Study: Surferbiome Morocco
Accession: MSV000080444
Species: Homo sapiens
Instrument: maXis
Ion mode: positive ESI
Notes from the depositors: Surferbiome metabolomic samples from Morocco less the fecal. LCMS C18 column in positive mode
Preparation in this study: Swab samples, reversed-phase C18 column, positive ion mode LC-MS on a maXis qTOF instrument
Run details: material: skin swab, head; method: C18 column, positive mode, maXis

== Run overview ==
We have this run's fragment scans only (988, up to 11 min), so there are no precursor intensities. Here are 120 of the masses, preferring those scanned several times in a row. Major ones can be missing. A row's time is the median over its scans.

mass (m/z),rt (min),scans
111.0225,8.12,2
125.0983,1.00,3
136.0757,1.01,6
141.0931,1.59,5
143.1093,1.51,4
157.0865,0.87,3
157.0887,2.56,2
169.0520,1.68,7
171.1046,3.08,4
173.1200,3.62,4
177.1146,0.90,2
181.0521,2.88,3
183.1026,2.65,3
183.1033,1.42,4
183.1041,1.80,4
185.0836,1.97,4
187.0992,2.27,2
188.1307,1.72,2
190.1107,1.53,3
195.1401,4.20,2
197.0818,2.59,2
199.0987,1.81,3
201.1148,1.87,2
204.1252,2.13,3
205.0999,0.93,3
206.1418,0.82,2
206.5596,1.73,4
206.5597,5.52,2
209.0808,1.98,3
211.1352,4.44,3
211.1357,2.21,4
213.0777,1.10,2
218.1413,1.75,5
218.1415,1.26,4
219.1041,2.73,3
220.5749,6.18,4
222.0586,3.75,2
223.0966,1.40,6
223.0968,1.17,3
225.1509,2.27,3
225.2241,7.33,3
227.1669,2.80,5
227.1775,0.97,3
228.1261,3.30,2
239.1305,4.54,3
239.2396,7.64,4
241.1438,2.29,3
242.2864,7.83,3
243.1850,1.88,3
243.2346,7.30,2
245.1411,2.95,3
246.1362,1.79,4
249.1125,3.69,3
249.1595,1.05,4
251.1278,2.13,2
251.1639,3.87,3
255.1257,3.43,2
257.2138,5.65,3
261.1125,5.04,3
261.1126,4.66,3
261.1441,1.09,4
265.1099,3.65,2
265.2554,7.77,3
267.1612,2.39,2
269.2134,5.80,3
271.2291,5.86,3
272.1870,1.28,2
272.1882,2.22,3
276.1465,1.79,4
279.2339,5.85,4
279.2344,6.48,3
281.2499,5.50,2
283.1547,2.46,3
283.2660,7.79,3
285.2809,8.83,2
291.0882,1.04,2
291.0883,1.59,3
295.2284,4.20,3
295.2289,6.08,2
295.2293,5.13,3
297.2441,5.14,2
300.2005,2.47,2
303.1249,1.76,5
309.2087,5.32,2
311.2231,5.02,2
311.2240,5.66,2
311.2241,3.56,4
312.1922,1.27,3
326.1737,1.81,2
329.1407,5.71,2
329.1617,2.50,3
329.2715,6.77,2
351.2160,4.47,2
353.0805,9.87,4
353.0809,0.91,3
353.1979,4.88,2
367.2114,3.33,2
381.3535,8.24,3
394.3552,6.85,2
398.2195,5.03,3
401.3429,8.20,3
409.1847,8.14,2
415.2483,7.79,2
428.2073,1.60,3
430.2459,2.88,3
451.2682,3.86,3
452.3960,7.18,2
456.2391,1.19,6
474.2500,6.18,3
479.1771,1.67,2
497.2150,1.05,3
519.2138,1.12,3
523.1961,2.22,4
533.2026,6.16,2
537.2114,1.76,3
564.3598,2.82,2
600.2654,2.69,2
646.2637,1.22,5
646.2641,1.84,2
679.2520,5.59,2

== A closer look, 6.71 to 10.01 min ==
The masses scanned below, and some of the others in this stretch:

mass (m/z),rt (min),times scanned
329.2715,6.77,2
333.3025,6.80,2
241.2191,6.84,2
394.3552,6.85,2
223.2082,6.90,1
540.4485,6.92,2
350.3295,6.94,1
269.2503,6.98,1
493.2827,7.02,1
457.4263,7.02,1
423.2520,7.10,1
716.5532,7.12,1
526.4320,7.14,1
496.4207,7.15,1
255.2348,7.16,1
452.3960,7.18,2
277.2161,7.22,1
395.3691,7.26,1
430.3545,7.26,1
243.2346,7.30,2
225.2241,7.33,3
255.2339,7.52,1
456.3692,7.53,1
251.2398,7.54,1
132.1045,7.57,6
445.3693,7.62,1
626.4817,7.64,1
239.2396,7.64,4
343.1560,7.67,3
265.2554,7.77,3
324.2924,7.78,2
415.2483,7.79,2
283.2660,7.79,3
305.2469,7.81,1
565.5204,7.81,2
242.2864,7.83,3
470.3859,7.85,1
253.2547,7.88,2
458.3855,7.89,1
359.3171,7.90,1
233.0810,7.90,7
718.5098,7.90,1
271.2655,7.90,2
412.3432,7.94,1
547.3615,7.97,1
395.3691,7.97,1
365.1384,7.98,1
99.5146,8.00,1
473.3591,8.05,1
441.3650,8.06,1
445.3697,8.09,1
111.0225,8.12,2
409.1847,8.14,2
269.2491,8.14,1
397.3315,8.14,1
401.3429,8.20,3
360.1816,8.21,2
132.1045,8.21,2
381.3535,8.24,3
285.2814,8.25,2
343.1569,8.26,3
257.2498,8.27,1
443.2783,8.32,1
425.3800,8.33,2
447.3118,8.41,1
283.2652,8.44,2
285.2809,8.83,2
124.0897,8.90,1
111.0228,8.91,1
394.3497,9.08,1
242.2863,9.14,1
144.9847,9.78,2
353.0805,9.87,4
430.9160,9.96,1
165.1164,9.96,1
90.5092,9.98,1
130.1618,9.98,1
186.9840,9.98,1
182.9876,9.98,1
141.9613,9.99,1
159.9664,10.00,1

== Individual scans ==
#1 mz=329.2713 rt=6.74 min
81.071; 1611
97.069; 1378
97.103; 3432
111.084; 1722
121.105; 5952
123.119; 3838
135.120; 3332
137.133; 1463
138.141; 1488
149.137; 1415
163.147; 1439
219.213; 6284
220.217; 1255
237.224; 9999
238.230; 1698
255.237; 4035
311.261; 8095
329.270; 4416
Likely the lipid MG 16:1 (C19H36O4, [M+H]+). Confidence 0.75.
Fragment ions:
- m/z 81.071 C6H9+
- m/z 97.103 C7H13+
- m/z 123.119 C9H15+
- m/z 135.120 C10H15+
- m/z 137.133 C10H17+ (loss of C9H20O4)
- m/z 219.213 C16H27+
- m/z 237.224 C16H29O+ (loss of C3H8O3)
- m/z 311.261 C19H35O3+ (loss of H2O)
- m/z 329.270 precursor

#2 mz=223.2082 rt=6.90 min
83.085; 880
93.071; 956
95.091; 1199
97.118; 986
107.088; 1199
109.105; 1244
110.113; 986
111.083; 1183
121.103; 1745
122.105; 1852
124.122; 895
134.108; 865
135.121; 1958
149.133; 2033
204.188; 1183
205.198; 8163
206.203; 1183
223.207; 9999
Ion C15H27O+, likely [M+H]+ of C15H26O; structure open. Confidence 0.81.
Possible structures for C15H26O [M+H]+ (probability):
- 0.32 Bisabolol, CC(C)=CCCC(C)(O)C1CC=C(C)CC1
- 0.14 nerolidol, C=CC(C)(O)CCC=C(C)CCC=C(C)C
- 0.06 b-Eudesmol, C=C1CCCC2(C)CCC(C(C)(C)O)CC12
- 0.48 something else
Fragment ions:
- m/z 83.085 C6H11+ (loss of C9H16O)
- m/z 93.071 C7H9+ (loss of C8H18O)
- m/z 111.083 C7H11O+ (loss of C8H16)
- m/z 121.103 C9H13+ (loss of C6H14O)
- m/z 149.133 C11H17+ (loss of C4H10O)
- m/z 205.198 C15H25+ (loss of H2O)
- m/z 223.207 precursor

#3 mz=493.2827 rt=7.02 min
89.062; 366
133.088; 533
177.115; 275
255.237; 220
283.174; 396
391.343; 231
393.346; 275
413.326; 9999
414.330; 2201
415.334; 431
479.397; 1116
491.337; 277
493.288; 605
Ion C22H46NaO8S+, likely [M+Na]+ of C22H46O8S; structure open. Confidence 0.80. Likely class: Organic sulfuric acids and derivatives.
Possible structures for C22H46O8S [M+Na]+ (probability):
- 0.51 CCCCCCCCCCCCCCOCCOCCOCCOCCOS(=O)(=O)O
- 0.49 something else
Fragment ions:
- m/z 133.088 C6H13O3+
- m/z 413.326 C22H46NaO5+ (loss of SO3)
- m/z 493.288 precursor

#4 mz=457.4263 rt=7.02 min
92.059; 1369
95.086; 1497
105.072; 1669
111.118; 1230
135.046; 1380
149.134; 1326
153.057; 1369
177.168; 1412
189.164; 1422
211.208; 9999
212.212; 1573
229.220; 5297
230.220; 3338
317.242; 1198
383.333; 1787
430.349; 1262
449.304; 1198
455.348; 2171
Tentative composition C28H57O4+. Another ion of the same compound would help confirm this. Confidence 0.62.
Fragment ions:
- m/z 95.086 C7H11+
- m/z 105.072 C8H9+
- m/z 111.118 C8H15+
- m/z 149.134 C11H17+
- m/z 189.164 C14H21+
- m/z 211.208 C14H27O+
- m/z 229.220 C14H29O2+

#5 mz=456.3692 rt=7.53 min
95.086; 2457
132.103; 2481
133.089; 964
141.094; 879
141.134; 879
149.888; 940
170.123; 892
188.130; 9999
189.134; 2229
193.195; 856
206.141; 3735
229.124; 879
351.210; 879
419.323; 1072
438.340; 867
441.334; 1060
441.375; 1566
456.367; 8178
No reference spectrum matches. Tentative formulas, best first: C26H50NO5+ 0.29. Low-mass fragments fit 141.094 C8H13O2+.

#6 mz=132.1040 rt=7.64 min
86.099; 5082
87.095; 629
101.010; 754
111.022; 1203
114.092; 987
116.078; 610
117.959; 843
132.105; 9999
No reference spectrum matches. Tentative formulas, best first: C6H14NO2+ 0.48. Precursor loses H2O to 114.092, CH2O2 to 86.099. Low-mass fragments fit 86.099 C5H12N+. Often a marker: 86.099 (leucine or isoleucine immonium); isomers are possible.

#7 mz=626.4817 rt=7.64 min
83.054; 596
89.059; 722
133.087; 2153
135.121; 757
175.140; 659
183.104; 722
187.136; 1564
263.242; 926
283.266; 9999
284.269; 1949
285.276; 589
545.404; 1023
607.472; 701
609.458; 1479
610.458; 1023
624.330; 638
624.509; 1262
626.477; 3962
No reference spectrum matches. No confident formula. Precursor loses NH3 to 609.458. Low-mass fragments fit 89.059 C4H9O2+.

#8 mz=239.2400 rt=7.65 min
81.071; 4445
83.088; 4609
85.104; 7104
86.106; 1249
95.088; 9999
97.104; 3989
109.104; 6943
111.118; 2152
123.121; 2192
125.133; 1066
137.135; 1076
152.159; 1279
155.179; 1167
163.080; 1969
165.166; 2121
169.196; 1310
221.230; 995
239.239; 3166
Tentative composition C16H31O+.

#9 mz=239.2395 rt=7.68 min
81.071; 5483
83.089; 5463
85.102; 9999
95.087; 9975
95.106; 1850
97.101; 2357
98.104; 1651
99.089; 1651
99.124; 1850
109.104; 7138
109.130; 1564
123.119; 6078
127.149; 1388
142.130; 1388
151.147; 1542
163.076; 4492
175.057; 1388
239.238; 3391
Tentatively Palmitic acid, CCCCCCCCCCCCCCCC(=O)O or a related isomer (C16H32O2, [M+H-H2O]+).

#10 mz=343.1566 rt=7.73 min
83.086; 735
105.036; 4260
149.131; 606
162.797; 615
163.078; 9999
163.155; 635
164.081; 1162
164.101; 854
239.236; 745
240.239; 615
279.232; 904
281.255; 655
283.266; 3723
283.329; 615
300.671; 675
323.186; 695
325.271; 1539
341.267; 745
Likely Di(propylene glycol) dibenzoate, CC(COCC(C)OC(=O)c1ccccc1)OC(=O)c1ccccc1 or a close isomer (C20H22O5, [M+H]+). Confidence 0.74. Likely class: Benzene and substituted derivatives.
Possible structures for C20H22O5 [M+H]+ (probability):
- 0.43 Di(propylene glycol) dibenzoate, CC(COCC(C)OC(=O)c1ccccc1)OC(=O)c1ccccc1
- 0.07 2-(2-benzoyloxypropoxy)propyl benzoate, CC(COC(=O)c1ccccc1)OCC(C)OC(=O)c1ccccc1
- 0.07 3-(3-benzoyloxypropoxy)propyl benzoate, O=C(OCCCOCCCOC(=O)c1ccccc1)c1ccccc1
- 0.43 something else
Fragment ions:
- m/z 83.086 C6H11+
- m/z 105.036 C7H5O+
- m/z 163.078 C10H11O2+ (loss of C10H12O3)

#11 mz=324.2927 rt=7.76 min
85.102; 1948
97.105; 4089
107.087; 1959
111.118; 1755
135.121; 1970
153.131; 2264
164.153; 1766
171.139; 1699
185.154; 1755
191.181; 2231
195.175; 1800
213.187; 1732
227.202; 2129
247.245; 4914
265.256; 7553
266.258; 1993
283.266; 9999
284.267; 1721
Tentative composition C20H38NO2+. Confidence 0.64.
Fragment ions:
- m/z 85.102 C6H13+
- m/z 107.087 C8H11+
- m/z 111.118 C8H15+
- m/z 171.139 C10H19O2+ (loss of C10H19N)
- m/z 185.154 C11H21O2+ (loss of C9H17N)
- m/z 191.181 C14H23+ (loss of C6H15NO2)
- m/z 195.175 C13H23O+ (loss of C7H15NO)
- m/z 213.187 C13H25O2+ (loss of C7H13N)
- m/z 227.202 C14H27O2+ (loss of C6H11N)
- m/z 247.245 C18H31+ (loss of C2H7NO2)
- m/z 265.256 C18H33O+ (loss of C2H5NO)
- m/z 283.266 C18H35O2+ (loss of C2H3N)

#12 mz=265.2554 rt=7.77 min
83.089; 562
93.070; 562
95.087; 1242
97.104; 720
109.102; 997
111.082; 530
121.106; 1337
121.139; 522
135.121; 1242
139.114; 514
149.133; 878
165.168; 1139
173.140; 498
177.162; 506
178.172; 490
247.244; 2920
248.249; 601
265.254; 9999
Likely the lipid FA 18:1 (C18H34O2, [M+H-H2O]+).

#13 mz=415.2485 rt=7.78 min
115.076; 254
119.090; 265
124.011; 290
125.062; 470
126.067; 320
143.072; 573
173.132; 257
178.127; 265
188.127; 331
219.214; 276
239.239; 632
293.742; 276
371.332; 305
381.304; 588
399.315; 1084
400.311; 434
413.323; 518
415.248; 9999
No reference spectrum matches. No confident formula.

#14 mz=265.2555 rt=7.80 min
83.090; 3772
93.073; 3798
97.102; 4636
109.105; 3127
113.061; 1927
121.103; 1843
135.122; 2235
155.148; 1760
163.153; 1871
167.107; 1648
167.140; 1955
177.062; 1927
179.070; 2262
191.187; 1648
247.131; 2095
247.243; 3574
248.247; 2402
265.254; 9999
Ion C18H33O+, likely [M+H-H2O]+ of C18H34O2; structure open. Some main peaks are unassigned, so the spectrum may be mixed.

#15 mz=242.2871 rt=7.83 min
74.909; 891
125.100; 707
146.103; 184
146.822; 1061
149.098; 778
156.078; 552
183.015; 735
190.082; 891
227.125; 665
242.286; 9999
Tentative composition C16H36N+. This scan alone may not settle the call.

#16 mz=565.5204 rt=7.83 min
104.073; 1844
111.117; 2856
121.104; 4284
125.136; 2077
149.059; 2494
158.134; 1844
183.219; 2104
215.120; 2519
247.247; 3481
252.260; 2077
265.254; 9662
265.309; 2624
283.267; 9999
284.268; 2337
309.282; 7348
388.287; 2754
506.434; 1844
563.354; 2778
Elutes with scan 12, and the two masses fit one molecule, C18H34O2, as [M+H-H2O]+ there and [2M+H]+ here. That would make the ion C36H69O4+.

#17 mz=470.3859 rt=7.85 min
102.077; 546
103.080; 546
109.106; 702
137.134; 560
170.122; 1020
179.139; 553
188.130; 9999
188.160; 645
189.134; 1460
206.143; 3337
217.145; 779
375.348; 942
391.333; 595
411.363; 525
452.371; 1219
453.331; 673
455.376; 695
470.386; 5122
Tentative composition C27H52NO5+. Confidence 0.69.
Fragment ions:
- m/z 137.134 C10H17+
- m/z 188.130 C9H18NO3+
- m/z 206.143 C9H20NO4+
- m/z 217.145 C11H21O4+
- m/z 375.348 C22H47O4+ (loss of C5H5NO)
- m/z 470.386 precursor

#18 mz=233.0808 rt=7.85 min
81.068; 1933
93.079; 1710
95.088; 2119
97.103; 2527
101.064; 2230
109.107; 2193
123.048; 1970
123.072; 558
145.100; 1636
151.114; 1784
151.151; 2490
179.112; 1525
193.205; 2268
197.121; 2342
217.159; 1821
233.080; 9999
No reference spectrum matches. No confident formula. Low-mass fragments fit 97.103 C7H13+, 95.088 C7H11+.

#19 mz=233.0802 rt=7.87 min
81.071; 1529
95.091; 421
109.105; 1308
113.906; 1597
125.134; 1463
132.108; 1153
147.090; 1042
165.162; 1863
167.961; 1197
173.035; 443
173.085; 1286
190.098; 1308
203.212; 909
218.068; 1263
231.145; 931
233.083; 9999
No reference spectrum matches. No confident formula. Low-mass fragments fit 81.071 C6H9+.

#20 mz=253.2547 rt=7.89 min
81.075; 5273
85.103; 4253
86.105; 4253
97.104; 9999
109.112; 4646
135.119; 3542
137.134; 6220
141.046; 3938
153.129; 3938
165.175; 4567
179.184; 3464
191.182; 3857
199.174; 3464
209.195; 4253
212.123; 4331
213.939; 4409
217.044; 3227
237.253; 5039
Tentative composition C17H33O+. Some main peaks are unassigned, so the spectrum may be mixed.

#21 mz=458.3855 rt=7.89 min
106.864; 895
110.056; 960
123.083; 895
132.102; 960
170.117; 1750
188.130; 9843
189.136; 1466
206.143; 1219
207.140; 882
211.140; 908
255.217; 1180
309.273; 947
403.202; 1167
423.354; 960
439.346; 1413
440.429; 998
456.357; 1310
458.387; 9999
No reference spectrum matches. Tentative formulas, best first: C26H52NO5+ 0.41. Low-mass fragments fit 123.083 C8H11O+.

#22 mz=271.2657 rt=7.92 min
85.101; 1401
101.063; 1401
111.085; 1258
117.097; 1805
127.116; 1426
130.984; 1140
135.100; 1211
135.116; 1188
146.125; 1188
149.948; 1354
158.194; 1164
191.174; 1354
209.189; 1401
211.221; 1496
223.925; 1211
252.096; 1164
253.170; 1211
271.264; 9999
Tentative composition C17H35O2+.

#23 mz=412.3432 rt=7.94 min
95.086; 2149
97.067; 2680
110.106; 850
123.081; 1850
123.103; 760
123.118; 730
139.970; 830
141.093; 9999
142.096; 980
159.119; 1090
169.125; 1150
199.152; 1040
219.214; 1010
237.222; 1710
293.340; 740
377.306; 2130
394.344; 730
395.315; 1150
Tentative composition C24H46NO4+. Confidence 0.54.
Fragment ions:
- m/z 95.086 C7H11+
- m/z 97.067 C6H9O+
- m/z 123.081 C8H11O+
- m/z 123.118 C9H15+
- m/z 141.093 C8H13O2+
- m/z 159.119 C12H15+
- m/z 169.125 C10H17O2+
- m/z 219.214 C16H27+ (loss of C8H19NO4)
- m/z 237.222 C16H29O+ (loss of C8H17NO3)
- m/z 377.306 C24H41O3+ (loss of H2O + NH3)

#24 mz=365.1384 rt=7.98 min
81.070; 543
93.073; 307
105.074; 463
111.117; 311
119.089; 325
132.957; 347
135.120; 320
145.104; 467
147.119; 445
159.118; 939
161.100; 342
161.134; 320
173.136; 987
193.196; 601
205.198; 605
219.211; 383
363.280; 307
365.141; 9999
Tentative composition C20H22NaO5+. Another ion of the same compound would help confirm this.

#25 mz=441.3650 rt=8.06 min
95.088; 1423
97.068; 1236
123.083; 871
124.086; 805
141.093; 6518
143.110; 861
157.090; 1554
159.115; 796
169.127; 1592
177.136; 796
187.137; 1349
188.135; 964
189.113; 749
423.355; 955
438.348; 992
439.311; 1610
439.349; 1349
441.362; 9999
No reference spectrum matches. No confident formula. Precursor loses H2O to 423.355.

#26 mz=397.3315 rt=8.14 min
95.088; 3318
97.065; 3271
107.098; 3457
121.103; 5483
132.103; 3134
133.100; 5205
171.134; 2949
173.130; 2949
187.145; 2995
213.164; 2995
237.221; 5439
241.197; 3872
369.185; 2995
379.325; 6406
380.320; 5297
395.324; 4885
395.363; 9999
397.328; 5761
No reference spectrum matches. No confident formula. Low-mass fragments fit 121.103 C9H13+.

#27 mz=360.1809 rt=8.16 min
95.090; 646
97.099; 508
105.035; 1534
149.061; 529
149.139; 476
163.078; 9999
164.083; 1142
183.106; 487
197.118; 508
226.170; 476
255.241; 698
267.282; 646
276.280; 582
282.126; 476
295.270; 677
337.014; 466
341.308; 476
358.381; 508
Tentative composition C20H26NO5+. Confidence 0.57.
Fragment ions:
- m/z 105.035 C7H5O+
- m/z 149.061 C9H9O2+
- m/z 163.078 C10H11O2+ (loss of C10H15NO3)
- m/z 197.118 C11H17O3+ (loss of C9H9NO2)

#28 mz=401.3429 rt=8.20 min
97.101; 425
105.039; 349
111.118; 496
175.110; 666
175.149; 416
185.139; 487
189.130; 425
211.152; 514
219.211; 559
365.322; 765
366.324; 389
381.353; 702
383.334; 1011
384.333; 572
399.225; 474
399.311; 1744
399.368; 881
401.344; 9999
Tentative composition C27H45O2+.

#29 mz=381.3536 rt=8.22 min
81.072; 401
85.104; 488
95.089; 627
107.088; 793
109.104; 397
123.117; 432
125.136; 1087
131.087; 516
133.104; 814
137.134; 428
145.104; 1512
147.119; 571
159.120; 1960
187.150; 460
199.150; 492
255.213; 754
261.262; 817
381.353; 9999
Tentative composition C28H45+. This scan alone may not settle the call. Confidence 0.81.
Fragment ions:
- m/z 81.072 C6H9+
- m/z 107.088 C8H11+
- m/z 123.117 C9H15+
- m/z 131.087 C10H11+
- m/z 137.134 C10H17+
- m/z 145.104 C11H13+
- m/z 147.119 C11H15+
- m/z 159.120 C12H15+
- m/z 187.150 C14H19+ (loss of C14H26)
- m/z 199.150 C15H19+ (loss of C13H26)
- m/z 255.213 C19H27+ (loss of C9H18)
- m/z 261.262 C19H33+ (loss of C9H12)
- m/z 381.353 precursor

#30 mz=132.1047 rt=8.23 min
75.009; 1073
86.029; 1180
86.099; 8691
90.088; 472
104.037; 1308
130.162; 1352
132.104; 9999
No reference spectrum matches. No confident formula. Precursor loses CH2O2 to 86.099. Low-mass fragments fit 86.099 C5H12N+. Often a marker: 86.099 (leucine or isoleucine immonium); isomers are possible.

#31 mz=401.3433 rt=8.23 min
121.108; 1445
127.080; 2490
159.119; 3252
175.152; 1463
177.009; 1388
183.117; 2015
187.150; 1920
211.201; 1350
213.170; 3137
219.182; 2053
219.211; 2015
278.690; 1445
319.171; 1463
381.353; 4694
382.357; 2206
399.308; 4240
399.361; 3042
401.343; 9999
Tentative composition C27H45O2+. Some main peaks are unassigned, so the spectrum may be mixed.

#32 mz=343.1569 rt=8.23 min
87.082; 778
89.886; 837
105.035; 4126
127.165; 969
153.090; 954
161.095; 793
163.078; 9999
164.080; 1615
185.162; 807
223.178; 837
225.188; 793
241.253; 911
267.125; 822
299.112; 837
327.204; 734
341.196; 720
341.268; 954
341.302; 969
Likely Di(propylene glycol) dibenzoate, CC(COCC(C)OC(=O)c1ccccc1)OC(=O)c1ccccc1 or a close isomer (C20H22O5, [M+H]+). Confidence 0.74. Likely class: Benzene and substituted derivatives.
Possible structures for C20H22O5 [M+H]+ (probability):
- 0.43 Di(propylene glycol) dibenzoate, CC(COCC(C)OC(=O)c1ccccc1)OC(=O)c1ccccc1
- 0.08 2-(2-benzoyloxypropoxy)propyl benzoate, CC(COC(=O)c1ccccc1)OCC(C)OC(=O)c1ccccc1
- 0.06 3-(3-benzoyloxypropoxy)propyl benzoate, O=C(OCCCOCCCOC(=O)c1ccccc1)c1ccccc1
- 0.43 something else
Fragment ions:
- m/z 87.082 C5H11O+
- m/z 105.035 C7H5O+
- m/z 163.078 C10H11O2+ (loss of C10H12O3)
- m/z 267.125 C14H19O5+ (loss of C6H4)

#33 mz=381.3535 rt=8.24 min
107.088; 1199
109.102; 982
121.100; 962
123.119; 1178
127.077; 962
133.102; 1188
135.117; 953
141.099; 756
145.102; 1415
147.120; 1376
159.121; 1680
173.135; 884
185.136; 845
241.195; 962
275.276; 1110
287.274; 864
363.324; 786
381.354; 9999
Tentative composition C28H45+. This scan alone may not settle the call.

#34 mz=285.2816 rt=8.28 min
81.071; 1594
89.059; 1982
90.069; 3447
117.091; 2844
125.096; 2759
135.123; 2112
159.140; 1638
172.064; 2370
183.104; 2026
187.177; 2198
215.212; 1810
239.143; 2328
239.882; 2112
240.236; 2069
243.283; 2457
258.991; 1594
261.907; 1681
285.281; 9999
Tentative composition C18H37O2+. This scan alone may not settle the call.

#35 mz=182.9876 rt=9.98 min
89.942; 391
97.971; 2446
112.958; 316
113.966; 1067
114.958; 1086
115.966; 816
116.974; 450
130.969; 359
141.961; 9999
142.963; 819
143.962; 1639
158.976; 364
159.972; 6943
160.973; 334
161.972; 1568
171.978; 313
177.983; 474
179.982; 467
Reads as inorganic or metal-containing ion. Confidence 0.80.

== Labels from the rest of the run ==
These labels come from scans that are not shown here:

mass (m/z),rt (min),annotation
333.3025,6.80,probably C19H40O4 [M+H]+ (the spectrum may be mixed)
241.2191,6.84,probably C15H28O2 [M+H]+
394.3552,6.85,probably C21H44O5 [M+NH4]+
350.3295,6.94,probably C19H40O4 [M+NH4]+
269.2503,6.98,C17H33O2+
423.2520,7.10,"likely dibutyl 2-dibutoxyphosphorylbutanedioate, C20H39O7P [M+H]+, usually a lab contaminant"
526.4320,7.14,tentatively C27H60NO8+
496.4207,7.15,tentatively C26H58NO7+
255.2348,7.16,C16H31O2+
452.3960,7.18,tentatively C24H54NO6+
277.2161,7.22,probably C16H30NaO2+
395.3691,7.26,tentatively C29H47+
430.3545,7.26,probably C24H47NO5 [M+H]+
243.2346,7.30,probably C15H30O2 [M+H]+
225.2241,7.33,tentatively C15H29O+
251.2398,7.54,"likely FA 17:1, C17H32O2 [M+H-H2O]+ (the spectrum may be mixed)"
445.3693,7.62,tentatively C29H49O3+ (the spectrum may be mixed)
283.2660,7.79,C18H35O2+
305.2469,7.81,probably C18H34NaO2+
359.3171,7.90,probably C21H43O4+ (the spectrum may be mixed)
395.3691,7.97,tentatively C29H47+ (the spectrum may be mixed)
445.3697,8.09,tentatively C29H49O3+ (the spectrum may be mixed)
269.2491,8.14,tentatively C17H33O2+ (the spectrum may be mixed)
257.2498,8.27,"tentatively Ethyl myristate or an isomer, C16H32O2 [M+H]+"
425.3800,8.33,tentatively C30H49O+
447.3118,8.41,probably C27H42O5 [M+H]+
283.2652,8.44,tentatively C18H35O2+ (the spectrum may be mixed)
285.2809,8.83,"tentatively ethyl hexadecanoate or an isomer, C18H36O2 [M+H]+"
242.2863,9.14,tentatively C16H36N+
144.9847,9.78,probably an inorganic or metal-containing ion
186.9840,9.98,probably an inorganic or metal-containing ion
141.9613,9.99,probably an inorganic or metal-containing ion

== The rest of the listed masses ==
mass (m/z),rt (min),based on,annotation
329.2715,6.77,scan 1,"likely MG 16:1, C19H36O4 [M+H]+"
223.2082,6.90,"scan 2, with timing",probably [M+H-H2O]+ of the molecule that gives 241.2191 (C15H28O2)
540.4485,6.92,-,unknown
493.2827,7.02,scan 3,probably C22H46O8S [M+Na]+
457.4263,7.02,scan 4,tentatively C28H57O4+
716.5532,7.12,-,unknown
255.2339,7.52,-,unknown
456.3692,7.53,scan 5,unknown
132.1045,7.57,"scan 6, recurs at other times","unknown (perhaps background, or a peak's tail)"
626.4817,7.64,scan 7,unknown
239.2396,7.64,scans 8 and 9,"tentatively Palmitic acid or an isomer, C16H32O2 [M+H-H2O]+"
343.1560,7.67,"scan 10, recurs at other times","likely Di(propylene glycol) dibenzoate or an isomer, C20H22O5 [M+H]+, usually a lab contaminant (perhaps background, or a peak's tail)"
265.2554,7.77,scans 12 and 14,"likely FA 18:1, C18H34O2 [M+H-H2O]+"
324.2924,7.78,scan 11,tentatively C20H38NO2+
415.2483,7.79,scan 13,unknown
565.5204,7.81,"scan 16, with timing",probably [2M+H]+ of the molecule that gives 265.2554 (likely FA 18:1)
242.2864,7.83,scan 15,tentatively C16H36N+
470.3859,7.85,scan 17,tentatively C27H52NO5+
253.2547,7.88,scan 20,tentatively C17H33O+ (the spectrum may be mixed)
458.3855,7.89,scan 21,unknown
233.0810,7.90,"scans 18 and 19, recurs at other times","unknown (perhaps background, or a peak's tail)"
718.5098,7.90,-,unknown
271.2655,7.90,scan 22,tentatively C17H35O2+
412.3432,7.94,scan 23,tentatively C24H46NO4+
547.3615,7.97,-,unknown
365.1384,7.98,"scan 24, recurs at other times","tentatively C20H22NaO5+ (perhaps background, or a peak's tail)"
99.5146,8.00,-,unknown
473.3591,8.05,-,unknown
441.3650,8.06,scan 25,unknown
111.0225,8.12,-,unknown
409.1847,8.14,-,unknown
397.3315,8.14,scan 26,unknown
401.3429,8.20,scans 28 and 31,tentatively C27H45O2+
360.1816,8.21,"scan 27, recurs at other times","tentatively C20H26NO5+ (perhaps background, or a peak's tail)"
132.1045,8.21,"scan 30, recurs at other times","unknown (perhaps background, or a peak's tail)"
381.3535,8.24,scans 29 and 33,tentatively C28H45+
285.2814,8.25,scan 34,tentatively C18H37O2+
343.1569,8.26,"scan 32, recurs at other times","likely Di(propylene glycol) dibenzoate or an isomer, C20H22O5 [M+H]+, usually a lab contaminant (perhaps background, or a peak's tail)"
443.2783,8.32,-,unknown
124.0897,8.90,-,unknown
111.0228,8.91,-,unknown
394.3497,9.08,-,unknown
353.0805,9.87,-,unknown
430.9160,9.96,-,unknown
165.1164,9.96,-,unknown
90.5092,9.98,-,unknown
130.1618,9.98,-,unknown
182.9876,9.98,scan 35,probably an inorganic or metal-containing ion
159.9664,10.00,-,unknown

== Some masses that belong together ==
- At 6.84 min, 2 masses probably come from one molecule, C15H28O2: 241.2191 [M+H]+ and 223.2082 [M+H-H2O]+.
- At 7.77 min, 2 masses probably come from one molecule, likely FA 18:1 (C18H34O2): 265.2554 [M+H-H2O]+ and 565.5204 [2M+H]+.